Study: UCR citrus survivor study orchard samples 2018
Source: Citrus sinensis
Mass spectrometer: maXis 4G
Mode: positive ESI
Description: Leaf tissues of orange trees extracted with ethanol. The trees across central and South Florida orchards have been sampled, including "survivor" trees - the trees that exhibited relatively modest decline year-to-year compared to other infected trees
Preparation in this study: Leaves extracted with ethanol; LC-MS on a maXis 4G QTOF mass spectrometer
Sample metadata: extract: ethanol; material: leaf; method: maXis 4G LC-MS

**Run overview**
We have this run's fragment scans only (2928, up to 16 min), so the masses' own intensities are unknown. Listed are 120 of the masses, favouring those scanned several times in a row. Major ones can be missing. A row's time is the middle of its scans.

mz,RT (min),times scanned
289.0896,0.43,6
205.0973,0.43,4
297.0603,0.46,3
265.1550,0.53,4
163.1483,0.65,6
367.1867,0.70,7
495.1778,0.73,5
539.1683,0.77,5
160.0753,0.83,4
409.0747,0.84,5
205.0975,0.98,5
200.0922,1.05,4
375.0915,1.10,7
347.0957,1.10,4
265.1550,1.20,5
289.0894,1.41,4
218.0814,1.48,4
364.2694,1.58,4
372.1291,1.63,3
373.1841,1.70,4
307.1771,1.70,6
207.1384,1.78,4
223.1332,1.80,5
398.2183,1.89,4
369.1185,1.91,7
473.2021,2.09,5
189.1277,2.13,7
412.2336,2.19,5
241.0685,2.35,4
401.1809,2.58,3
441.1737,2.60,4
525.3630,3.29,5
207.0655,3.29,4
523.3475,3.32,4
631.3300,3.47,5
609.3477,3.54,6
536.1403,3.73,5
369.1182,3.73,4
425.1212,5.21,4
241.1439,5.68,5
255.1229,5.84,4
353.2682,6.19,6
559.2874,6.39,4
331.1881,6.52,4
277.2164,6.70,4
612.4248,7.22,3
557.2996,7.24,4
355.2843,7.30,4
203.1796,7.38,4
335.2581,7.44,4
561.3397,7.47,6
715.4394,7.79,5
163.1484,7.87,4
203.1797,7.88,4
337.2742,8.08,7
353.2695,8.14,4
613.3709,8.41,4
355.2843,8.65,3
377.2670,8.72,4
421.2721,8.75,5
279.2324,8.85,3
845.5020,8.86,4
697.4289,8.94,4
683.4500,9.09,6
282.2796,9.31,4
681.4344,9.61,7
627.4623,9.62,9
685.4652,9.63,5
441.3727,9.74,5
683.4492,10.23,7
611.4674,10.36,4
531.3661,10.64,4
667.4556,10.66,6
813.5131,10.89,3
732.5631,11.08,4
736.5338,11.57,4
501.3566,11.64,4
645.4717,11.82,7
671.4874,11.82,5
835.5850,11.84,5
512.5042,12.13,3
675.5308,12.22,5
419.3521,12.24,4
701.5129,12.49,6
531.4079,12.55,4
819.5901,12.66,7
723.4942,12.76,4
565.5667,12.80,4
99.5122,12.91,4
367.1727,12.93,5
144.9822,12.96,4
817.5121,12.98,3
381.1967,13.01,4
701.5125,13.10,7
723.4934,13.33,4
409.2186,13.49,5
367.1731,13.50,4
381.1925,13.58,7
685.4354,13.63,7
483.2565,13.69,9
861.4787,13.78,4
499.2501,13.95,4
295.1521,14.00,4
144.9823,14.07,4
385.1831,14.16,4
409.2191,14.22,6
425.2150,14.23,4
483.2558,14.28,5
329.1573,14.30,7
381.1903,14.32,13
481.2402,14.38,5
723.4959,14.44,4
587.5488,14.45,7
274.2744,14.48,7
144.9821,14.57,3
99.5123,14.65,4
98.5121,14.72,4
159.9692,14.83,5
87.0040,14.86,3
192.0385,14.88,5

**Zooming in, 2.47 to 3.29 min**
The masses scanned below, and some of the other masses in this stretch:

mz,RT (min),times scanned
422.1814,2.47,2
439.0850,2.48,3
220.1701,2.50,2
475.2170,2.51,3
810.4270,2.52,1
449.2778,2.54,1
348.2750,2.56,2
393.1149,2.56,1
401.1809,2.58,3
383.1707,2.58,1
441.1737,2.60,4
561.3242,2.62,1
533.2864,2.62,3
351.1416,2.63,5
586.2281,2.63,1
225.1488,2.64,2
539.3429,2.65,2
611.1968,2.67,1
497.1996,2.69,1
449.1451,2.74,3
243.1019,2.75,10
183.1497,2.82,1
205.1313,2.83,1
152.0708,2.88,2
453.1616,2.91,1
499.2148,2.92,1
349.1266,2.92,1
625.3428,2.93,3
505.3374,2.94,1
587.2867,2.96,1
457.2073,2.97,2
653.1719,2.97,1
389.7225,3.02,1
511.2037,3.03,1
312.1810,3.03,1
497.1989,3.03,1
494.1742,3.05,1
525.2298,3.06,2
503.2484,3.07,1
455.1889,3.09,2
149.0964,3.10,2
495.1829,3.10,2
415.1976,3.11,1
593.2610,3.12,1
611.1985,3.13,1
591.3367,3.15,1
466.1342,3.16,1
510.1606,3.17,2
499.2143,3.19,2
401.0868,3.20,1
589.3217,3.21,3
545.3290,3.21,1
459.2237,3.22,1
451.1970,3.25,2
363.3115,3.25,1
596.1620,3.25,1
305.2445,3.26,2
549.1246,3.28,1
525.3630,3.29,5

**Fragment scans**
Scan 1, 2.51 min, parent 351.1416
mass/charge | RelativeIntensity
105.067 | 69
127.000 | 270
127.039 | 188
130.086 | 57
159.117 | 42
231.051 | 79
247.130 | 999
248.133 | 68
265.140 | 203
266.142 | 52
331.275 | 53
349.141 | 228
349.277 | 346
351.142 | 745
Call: Ion formula probably C16H24NaO7+.
Peak formulas, by exact mass: 127.000 = C3H4NaO4+ | 127.039 = C6H7O3+ | 159.117 = C12H15+ | 231.051 = C9H11O7+ | 247.130 = C13H20NaO3+ | 265.140 = C13H22NaO4+ (C3H2O3 lost) | 351.142 = precursor

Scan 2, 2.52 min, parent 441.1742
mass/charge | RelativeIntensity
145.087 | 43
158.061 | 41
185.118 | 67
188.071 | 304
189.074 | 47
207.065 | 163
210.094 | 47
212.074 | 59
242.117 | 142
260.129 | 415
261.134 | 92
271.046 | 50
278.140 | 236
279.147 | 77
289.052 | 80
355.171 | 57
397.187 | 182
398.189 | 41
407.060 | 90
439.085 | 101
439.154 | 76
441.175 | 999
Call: C19H30NaO10+; most likely C19H30O10 as [M+Na]+. No structure assigned.

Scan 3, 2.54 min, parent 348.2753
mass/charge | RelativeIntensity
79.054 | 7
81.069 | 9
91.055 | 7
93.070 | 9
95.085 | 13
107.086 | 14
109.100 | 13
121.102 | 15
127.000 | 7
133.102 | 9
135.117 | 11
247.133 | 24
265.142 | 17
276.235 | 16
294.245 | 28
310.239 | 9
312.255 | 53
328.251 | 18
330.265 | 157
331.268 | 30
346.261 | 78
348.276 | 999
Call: Ion formula probably C18H38NO5+. This scan alone may not settle the call.

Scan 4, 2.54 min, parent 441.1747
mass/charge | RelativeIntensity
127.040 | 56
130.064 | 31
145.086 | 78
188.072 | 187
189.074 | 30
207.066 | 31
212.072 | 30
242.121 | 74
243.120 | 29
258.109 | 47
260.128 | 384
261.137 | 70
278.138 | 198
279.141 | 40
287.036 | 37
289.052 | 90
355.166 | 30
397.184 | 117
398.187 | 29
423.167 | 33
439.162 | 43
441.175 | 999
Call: C19H30NaO10+; most likely C19H30O10 as [M+Na]+. No structure assigned.

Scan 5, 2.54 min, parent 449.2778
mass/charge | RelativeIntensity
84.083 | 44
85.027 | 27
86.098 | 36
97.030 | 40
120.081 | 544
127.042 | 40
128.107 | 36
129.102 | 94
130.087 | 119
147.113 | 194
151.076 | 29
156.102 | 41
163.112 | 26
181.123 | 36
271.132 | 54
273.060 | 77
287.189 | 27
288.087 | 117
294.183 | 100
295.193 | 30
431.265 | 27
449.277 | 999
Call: C23H37N4O5+; most likely C23H36N4O5 as [M+H]+. No structure assigned.
Candidates for C23H36N4O5 [M+H]+, with the chance of each: CCC(C)C(NC(C)=O)C(=O)NC(Cc1ccccc1)C(=O)NC(CCCCN)C(=O)O (in silico): 0.12 | CC(=O)NC(CC(C)C)C(=O)NC(Cc1ccccc1)C(=O)NC(CCCCN)C(=O)O (in silico): 0.08 | something else: 0.80
Peak formulas, by exact mass: 120.081 = C8H10N+ | 128.107 = C7H14NO+ | 129.102 = C6H13N2O+ | 130.087 = C6H12NO2+ | 147.113 = C6H15N2O2+ | 151.076 = C9H11O2+ | 156.102 = C8H14NO2+ | 163.112 = C11H15O+ | 181.123 = C11H17O2+ | 271.132 = C17H19O3+ | 294.183 = C17H26O4+• | 431.265 = C23H35N4O4+ (H2O lost) | 449.277 = precursor

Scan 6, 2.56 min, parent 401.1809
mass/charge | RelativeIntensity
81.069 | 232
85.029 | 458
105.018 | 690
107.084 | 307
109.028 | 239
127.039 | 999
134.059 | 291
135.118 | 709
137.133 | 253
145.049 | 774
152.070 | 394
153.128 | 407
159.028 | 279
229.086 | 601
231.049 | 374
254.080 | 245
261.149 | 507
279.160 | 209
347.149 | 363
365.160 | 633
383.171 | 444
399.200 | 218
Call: C19H29O9+; most likely C19H28O9 as [M+H]+. No structure assigned.
Peak formulas, by exact mass: 81.069 = C6H9+ | 85.029 = C4H5O2+ | 105.018 = C3H5O4+ | 109.028 = C6H5O2+ | 127.039 = C6H7O3+ | 135.118 = C10H15+ | 137.133 = C10H17+ | 145.049 = C6H9O4+ | 153.128 = C10H17O+ | 159.028 = C6H7O5+ | 231.049 = C9H11O7+ | 261.149 = C16H21O3+ | 347.149 = C19H23O6+ (3 H2O lost) | 365.160 = C19H25O7+ (2 H2O lost) | 383.171 = C19H27O8+ (H2O lost)

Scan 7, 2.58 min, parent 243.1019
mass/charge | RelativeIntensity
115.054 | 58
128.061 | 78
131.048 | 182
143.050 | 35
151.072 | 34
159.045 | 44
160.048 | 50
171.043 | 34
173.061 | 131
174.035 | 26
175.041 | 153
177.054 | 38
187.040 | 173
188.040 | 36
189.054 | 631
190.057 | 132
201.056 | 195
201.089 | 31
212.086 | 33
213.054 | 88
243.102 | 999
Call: Composition C15H15O3+; not identified further. This scan alone may not settle the call.
Candidates, with the chance of each: Auraptenol, C=C(C)C(O)Cc1c(OC)ccc2ccc(=O)oc12 as [M+H-H2O]+: 0.19 | Micromarin F, COc1ccc2ccc(=O)oc2c1CC=C(C)CO as [M+H-H2O]+: 0.09 | Meranzin, COc1ccc2ccc(=O)oc2c1CC(O)C(C)(C)O as [M+H-2H2O]+: 0.03 | something else: 0.69
Peak formulas, by exact mass: 115.054 = C9H7+ | 131.048 = C9H7O+ | 159.045 = C10H7O2+ (C5H8O lost) | 171.043 = C11H7O2+ (C4H8O lost) | 173.061 = C11H9O2+ (C4H6O lost) | 177.054 = C10H9O3+ (C5H6 lost) | 187.040 = C11H7O3+ (C4H8 lost) | 189.054 = C11H9O3+ (C4H6 lost) | 213.054 = C13H9O3+ (C2H6 lost) | 243.102 = precursor

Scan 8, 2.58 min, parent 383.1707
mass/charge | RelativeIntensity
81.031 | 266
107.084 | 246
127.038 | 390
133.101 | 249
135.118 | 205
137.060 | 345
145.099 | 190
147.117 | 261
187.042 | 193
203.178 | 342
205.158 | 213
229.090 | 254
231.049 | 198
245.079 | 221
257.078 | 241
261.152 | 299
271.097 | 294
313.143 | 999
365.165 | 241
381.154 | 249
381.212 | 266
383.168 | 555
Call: Appears at about the same time as scan 6, and together they fit one molecule, C19H28O9, as [M+H]+ there and [M+H-H2O]+ here. The ion is then C19H27O8+.

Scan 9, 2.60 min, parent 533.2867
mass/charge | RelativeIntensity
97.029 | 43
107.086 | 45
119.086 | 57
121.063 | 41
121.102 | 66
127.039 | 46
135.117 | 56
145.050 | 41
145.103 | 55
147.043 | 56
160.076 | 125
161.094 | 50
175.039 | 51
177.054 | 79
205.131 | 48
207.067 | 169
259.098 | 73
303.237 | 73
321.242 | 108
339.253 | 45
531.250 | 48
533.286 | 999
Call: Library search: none. No confident formula. Small ions: 135.117 C10H15+, 127.039 C6H7O3+, 121.102 C9H13+, 119.086 C9H11+, 107.086 C8H11+.

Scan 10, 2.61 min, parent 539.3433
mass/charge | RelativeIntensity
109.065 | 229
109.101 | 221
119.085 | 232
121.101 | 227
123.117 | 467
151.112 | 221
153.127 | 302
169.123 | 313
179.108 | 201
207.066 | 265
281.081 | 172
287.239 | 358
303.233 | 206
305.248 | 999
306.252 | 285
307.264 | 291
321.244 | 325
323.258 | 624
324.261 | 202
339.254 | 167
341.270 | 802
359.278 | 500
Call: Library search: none. No confident formula. Neutral losses: C6H12O6 to 359.278. Small ions: 169.123 C10H17O2+, 153.127 C10H17O+, 151.112 C10H15O+, 123.117 C9H15+, 121.101 C9H13+, 119.085 C9H11+, 109.101 C8H13+, 109.065 C7H9O+.

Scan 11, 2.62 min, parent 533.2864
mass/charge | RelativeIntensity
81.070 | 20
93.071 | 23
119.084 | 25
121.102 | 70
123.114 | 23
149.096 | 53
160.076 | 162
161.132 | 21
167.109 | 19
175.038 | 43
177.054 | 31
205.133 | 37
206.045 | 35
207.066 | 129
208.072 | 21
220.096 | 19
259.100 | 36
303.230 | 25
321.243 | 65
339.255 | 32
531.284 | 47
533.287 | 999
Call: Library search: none. No confident formula. Small ions: 161.132 C12H17+, 121.102 C9H13+, 81.070 C6H9+.

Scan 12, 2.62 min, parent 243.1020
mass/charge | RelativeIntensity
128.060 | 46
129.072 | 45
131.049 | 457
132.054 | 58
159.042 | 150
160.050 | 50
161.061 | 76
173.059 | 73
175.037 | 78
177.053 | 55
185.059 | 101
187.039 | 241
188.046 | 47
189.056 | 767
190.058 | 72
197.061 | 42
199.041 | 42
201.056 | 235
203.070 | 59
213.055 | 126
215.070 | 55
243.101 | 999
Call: Composition C15H15O3+; not identified further. This scan alone may not settle the call.
Candidates, with the chance of each: Auraptenol, C=C(C)C(O)Cc1c(OC)ccc2ccc(=O)oc12 as [M+H-H2O]+: 0.19 | Micromarin F, COc1ccc2ccc(=O)oc2c1CC=C(C)CO as [M+H-H2O]+: 0.09 | Meranzin, COc1ccc2ccc(=O)oc2c1CC(O)C(C)(C)O as [M+H-2H2O]+: 0.03 | something else: 0.69
Peak formulas, by exact mass: 131.049 = C9H7O+ | 161.061 = C10H9O2+ (C5H6O lost) | 187.039 = C11H7O3+ (C4H8 lost) | 189.056 = C11H9O3+ (C4H6 lost) | 203.070 = C12H11O3+ (C3H4 lost) | 213.055 = C13H9O3+ (C2H6 lost) | 215.070 = C13H11O3+ (C2H4 lost) | 243.101 = precursor

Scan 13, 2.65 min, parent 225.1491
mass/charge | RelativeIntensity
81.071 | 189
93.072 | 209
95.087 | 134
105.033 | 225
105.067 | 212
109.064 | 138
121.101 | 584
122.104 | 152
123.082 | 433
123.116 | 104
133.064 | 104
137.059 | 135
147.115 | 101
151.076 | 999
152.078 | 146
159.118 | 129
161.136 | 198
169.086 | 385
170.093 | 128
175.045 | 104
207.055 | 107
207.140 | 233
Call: Composition C13H21O3+; not identified further. This scan alone may not settle the call.
Candidates for C13H20O3 [M+H]+, with the chance of each: CCC(=O)C(C)C1=C(C)C(=O)C(C)C(C)O1: 0.13 | Cadopherone D, CCC(C)C1=C2C(=O)OCC2C(C)C(C)O1: 0.05 | something else: 0.82
Peak formulas, by exact mass: 81.071 = C6H9+ | 105.033 = C7H5O+ | 109.064 = C7H9O+ | 121.101 = C9H13+ | 123.116 = C9H15+ | 137.059 = C8H9O2+ (C5H12O lost) | 151.076 = C9H11O2+ (C4H10O lost) | 159.118 = C12H15+ | 169.086 = C9H13O3+ (C4H8 lost)

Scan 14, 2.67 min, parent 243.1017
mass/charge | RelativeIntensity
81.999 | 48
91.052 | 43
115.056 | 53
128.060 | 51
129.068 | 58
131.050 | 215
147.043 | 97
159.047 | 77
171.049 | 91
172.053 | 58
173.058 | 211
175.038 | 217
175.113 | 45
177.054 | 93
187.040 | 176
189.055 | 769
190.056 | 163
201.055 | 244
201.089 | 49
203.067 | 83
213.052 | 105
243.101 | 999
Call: Composition C15H15O3+; not identified further. This scan alone may not settle the call.
Candidates, with the chance of each: Auraptenol, C=C(C)C(O)Cc1c(OC)ccc2ccc(=O)oc12 as [M+H-H2O]+: 0.19 | Micromarin F, COc1ccc2ccc(=O)oc2c1CC=C(C)CO as [M+H-H2O]+: 0.09 | Meranzin, COc1ccc2ccc(=O)oc2c1CC(O)C(C)(C)O as [M+H-2H2O]+: 0.03 | something else: 0.69
Peak formulas, by exact mass: 131.050 = C9H7O+ | 175.038 = C10H7O3+ (C5H8 lost) | 177.054 = C10H9O3+ (C5H6 lost) | 189.055 = C11H9O3+ (C4H6 lost) | 201.055 = C12H9O3+ (C3H6 lost) | 243.101 = precursor

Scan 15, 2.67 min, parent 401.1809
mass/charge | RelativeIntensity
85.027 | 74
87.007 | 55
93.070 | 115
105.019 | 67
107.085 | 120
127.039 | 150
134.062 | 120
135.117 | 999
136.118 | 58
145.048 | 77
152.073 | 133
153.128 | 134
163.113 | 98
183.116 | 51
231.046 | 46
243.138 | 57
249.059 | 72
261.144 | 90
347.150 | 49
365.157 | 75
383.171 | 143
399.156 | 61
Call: Ion formula probably C19H29O9+. This scan alone may not settle the call.
Peak formulas, by exact mass: 85.027 = C4H5O2+ | 87.007 = C3H3O3+ | 93.070 = C7H9+ | 105.019 = C3H5O4+ | 107.085 = C8H11+ | 127.039 = C6H7O3+ | 135.117 = C10H15+ | 153.128 = C10H17O+ | 243.138 = C16H19O2+ | 249.059 = C9H13O8+ | 347.150 = C19H23O6+ (3 H2O lost) | 383.171 = C19H27O8+ (H2O lost)

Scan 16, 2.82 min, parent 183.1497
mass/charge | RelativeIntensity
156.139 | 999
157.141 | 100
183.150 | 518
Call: C10H19N2O+; most likely C10H18N2O as [M+H]+. No structure assigned.
Peak formulas, by exact mass: 156.139 = C9H18NO+ (HCN lost) | 183.150 = precursor

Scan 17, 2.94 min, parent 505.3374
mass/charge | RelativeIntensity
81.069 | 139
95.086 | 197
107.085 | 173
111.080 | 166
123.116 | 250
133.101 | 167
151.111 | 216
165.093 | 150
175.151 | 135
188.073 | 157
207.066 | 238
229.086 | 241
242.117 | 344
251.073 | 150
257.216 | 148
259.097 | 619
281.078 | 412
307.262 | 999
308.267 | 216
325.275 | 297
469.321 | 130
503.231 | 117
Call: Ion formula probably C26H49O9+.
Peak formulas, by exact mass: 81.069 = C6H9+ | 95.086 = C7H11+ | 107.085 = C8H11+ | 111.080 = C7H11O+ | 123.116 = C9H15+ | 133.101 = C10H13+ | 151.111 = C10H15O+ | 207.066 = C11H11O4+ | 229.086 = C14H13O3+ | 259.097 = C15H15O4+ | 307.262 = C20H35O2+

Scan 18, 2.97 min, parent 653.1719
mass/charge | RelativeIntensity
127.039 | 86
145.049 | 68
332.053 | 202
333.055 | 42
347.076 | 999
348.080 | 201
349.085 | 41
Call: Composition C29H33O17+; not identified further.
Peak formulas, by exact mass: 127.039 = C6H7O3+ | 145.049 = C6H9O4+ | 332.053 = C16H12O8+• | 347.076 = C17H15O8+

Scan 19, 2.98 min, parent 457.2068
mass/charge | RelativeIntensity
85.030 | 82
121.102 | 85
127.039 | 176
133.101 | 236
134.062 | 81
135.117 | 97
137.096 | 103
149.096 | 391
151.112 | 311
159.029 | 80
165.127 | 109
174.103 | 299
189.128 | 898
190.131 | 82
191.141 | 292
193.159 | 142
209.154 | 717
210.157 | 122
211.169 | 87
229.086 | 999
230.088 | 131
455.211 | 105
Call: C22H33O10+; most likely C22H32O10 as [M+H]+. No structure assigned.
Candidates for C22H32O10 [M+H]+, with the chance of each: CC1=CC(=O)CC(C)(C)C1C=CC(C)OC1OC(COC(=O)CC(=O)O)C(O)C(O)C1O (in silico): 0.19 | something else: 0.81
Peak formulas, by exact mass: 121.102 = C9H13+ | 127.039 = C6H7O3+ | 133.101 = C10H13+ | 135.117 = C10H15+ | 137.096 = C9H13O+ | 149.096 = C10H13O+ | 151.112 = C10H15O+ | 159.029 = C6H7O5+ | 165.127 = C11H17O+ | 174.103 = C12H14O+• | 189.128 = C13H17O+ | 193.159 = C13H21O+ | 209.154 = C13H21O2+ | 211.169 = C13H23O2+ | 229.086 = C14H13O3+

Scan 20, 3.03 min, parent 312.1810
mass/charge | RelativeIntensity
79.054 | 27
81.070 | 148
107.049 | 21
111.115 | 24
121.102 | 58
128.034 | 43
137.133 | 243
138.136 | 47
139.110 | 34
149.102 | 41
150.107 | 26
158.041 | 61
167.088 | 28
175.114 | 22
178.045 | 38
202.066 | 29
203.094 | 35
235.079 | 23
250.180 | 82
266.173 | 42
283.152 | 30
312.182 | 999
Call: Composition C16H26NO5+; not identified further.
Peak formulas, by exact mass: 79.054 = C6H7+ | 81.070 = C6H9+ | 107.049 = C7H7O+ | 121.102 = C9H13+ | 128.034 = C5H6NO3+ | 137.133 = C10H17+ | 250.180 = C15H24NO2+ (CH2O3 lost) | 312.182 = precursor

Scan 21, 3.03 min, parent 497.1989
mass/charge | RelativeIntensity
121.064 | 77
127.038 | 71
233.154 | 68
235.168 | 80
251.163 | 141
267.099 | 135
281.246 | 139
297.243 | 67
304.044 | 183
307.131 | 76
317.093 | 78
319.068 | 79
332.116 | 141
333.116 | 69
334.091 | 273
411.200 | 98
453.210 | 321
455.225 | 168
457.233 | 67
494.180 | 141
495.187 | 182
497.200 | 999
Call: Ion formula probably C22H34NaO11+. This scan alone may not settle the call.

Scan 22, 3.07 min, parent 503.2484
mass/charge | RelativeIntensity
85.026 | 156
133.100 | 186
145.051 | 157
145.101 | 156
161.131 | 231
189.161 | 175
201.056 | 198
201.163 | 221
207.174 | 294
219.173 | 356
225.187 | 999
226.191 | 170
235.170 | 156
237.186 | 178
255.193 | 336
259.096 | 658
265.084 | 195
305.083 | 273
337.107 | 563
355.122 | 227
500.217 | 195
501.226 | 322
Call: Ion formula probably C24H39O11+. Another ion of the same compound would help confirm this.

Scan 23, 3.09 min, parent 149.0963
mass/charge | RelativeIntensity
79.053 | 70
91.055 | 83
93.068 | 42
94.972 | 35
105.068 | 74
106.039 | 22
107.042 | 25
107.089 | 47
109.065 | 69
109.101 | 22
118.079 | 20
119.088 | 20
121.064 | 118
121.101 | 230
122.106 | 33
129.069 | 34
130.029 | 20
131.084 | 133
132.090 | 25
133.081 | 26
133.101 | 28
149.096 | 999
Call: Composition C10H13O+; not identified further. This scan alone may not settle the call.

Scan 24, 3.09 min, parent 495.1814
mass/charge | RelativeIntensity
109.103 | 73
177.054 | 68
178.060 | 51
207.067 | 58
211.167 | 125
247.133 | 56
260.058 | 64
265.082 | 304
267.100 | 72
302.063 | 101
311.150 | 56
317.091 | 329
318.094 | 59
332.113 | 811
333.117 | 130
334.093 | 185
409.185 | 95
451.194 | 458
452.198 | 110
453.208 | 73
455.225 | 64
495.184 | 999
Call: Ion formula probably C22H32NaO11+. This scan alone may not settle the call.

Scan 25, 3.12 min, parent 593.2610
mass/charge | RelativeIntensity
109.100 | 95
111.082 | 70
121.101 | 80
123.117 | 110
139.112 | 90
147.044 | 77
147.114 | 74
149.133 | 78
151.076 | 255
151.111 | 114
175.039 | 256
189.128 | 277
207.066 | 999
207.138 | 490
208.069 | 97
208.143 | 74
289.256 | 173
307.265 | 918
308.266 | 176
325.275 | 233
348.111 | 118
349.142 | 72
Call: Composition C30H41O12+; not identified further.
Peak formulas, by exact mass: 121.101 = C9H13+ | 123.117 = C9H15+ | 139.112 = C9H15O+ | 147.044 = C9H7O2+ | 149.133 = C11H17+ | 151.076 = C9H11O2+ | 151.111 = C10H15O+ | 175.039 = C10H7O3+ | 189.128 = C13H17O+ | 207.066 = C11H11O4+ | 207.138 = C13H19O2+

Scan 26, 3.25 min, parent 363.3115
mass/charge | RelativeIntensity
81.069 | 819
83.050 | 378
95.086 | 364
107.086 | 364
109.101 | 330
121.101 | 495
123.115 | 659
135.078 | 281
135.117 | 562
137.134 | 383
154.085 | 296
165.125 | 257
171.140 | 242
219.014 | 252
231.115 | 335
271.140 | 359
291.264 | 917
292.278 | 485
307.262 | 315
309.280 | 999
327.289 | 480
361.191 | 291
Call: Ion formula probably C20H43O5+. This scan alone may not settle the call.

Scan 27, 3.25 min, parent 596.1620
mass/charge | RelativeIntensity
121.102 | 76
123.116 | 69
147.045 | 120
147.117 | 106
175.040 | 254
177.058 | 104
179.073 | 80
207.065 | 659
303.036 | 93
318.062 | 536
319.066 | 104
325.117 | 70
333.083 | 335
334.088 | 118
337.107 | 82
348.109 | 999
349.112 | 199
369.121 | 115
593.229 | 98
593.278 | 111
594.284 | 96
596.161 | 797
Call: Ion formula probably C26H30NO15+.
Peak formulas, by exact mass: 121.102 = C9H13+ | 123.116 = C9H15+ | 147.045 = C9H7O2+ | 147.117 = C11H15+ | 207.065 = C11H11O4+ | 318.062 = C15H12NO7+ | 333.083 = C13H17O10+ | 337.107 = C20H17O5+ | 348.109 = C17H18NO7+ | 369.121 = C20H19NO6+• | 596.161 = precursor

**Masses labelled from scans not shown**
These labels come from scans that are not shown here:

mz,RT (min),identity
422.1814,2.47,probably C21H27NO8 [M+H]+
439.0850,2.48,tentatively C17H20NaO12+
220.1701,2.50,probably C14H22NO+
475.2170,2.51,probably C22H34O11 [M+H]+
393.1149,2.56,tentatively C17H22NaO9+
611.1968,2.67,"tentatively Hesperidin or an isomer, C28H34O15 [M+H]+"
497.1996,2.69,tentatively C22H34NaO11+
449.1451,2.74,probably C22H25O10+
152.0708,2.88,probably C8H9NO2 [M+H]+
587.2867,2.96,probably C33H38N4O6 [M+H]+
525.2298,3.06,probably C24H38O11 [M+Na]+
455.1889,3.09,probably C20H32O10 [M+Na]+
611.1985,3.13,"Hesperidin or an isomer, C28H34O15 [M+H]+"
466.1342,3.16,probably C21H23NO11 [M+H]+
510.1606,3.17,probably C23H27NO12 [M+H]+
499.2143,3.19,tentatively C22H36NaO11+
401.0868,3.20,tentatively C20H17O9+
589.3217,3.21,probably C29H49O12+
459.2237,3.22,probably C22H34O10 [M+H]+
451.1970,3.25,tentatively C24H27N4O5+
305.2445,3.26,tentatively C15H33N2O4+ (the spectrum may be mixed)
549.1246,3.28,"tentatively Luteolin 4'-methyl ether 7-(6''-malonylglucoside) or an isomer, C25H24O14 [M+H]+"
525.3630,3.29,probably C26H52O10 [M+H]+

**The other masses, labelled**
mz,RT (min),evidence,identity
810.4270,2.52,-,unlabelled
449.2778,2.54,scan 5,probably C23H36N4O5 [M+H]+
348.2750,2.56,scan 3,tentatively C18H38NO5+
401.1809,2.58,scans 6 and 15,probably C19H28O9 [M+H]+
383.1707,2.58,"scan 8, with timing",probably [M+H-H2O]+ of the molecule that gives 401.1809 (C19H28O9)
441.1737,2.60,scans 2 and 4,probably C19H30O10 [M+Na]+
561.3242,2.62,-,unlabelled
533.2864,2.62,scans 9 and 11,unlabelled
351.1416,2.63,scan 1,tentatively C16H24NaO7+
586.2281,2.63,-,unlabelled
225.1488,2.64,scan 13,probably C13H21O3+
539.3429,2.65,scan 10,unlabelled
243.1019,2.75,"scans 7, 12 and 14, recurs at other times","probably C15H15O3+ (perhaps background, or a peak's tail)"
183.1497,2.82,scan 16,probably C10H18N2O [M+H]+
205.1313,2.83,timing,probably [M+Na]+ of the molecule that gives 183.1497 (C10H18N2O)
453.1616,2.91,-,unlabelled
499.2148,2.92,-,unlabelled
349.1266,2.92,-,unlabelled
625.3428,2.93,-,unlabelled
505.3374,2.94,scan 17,tentatively C26H49O9+
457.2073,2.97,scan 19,probably C22H32O10 [M+H]+
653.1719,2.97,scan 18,C29H33O17+
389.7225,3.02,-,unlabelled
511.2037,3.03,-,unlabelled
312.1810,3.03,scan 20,C16H26NO5+
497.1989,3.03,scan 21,tentatively C22H34NaO11+
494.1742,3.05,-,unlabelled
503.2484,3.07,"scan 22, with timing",probably [M+H]+ of the molecule that gives 525.2298 (C24H38O11)
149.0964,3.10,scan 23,probably C10H13O+
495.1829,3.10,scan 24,tentatively C22H32NaO11+
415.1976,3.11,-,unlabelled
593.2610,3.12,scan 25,C30H41O12+
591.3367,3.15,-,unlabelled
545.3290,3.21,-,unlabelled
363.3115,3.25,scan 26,tentatively C20H43O5+
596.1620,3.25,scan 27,tentatively C26H30NO15+

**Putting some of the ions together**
- At 2.58 min, 2 masses probably come from one molecule, C19H28O9: 401.1809 [M+H]+ and 383.1707 [M+H-H2O]+.
- At 2.82 min, 2 masses probably come from one molecule, C10H18N2O: 183.1497 [M+H]+ and 205.1313 [M+Na]+.
- At 3.06 min, 2 masses probably come from one molecule, C24H38O11: 525.2298 [M+Na]+ and 503.2484 [M+H]+.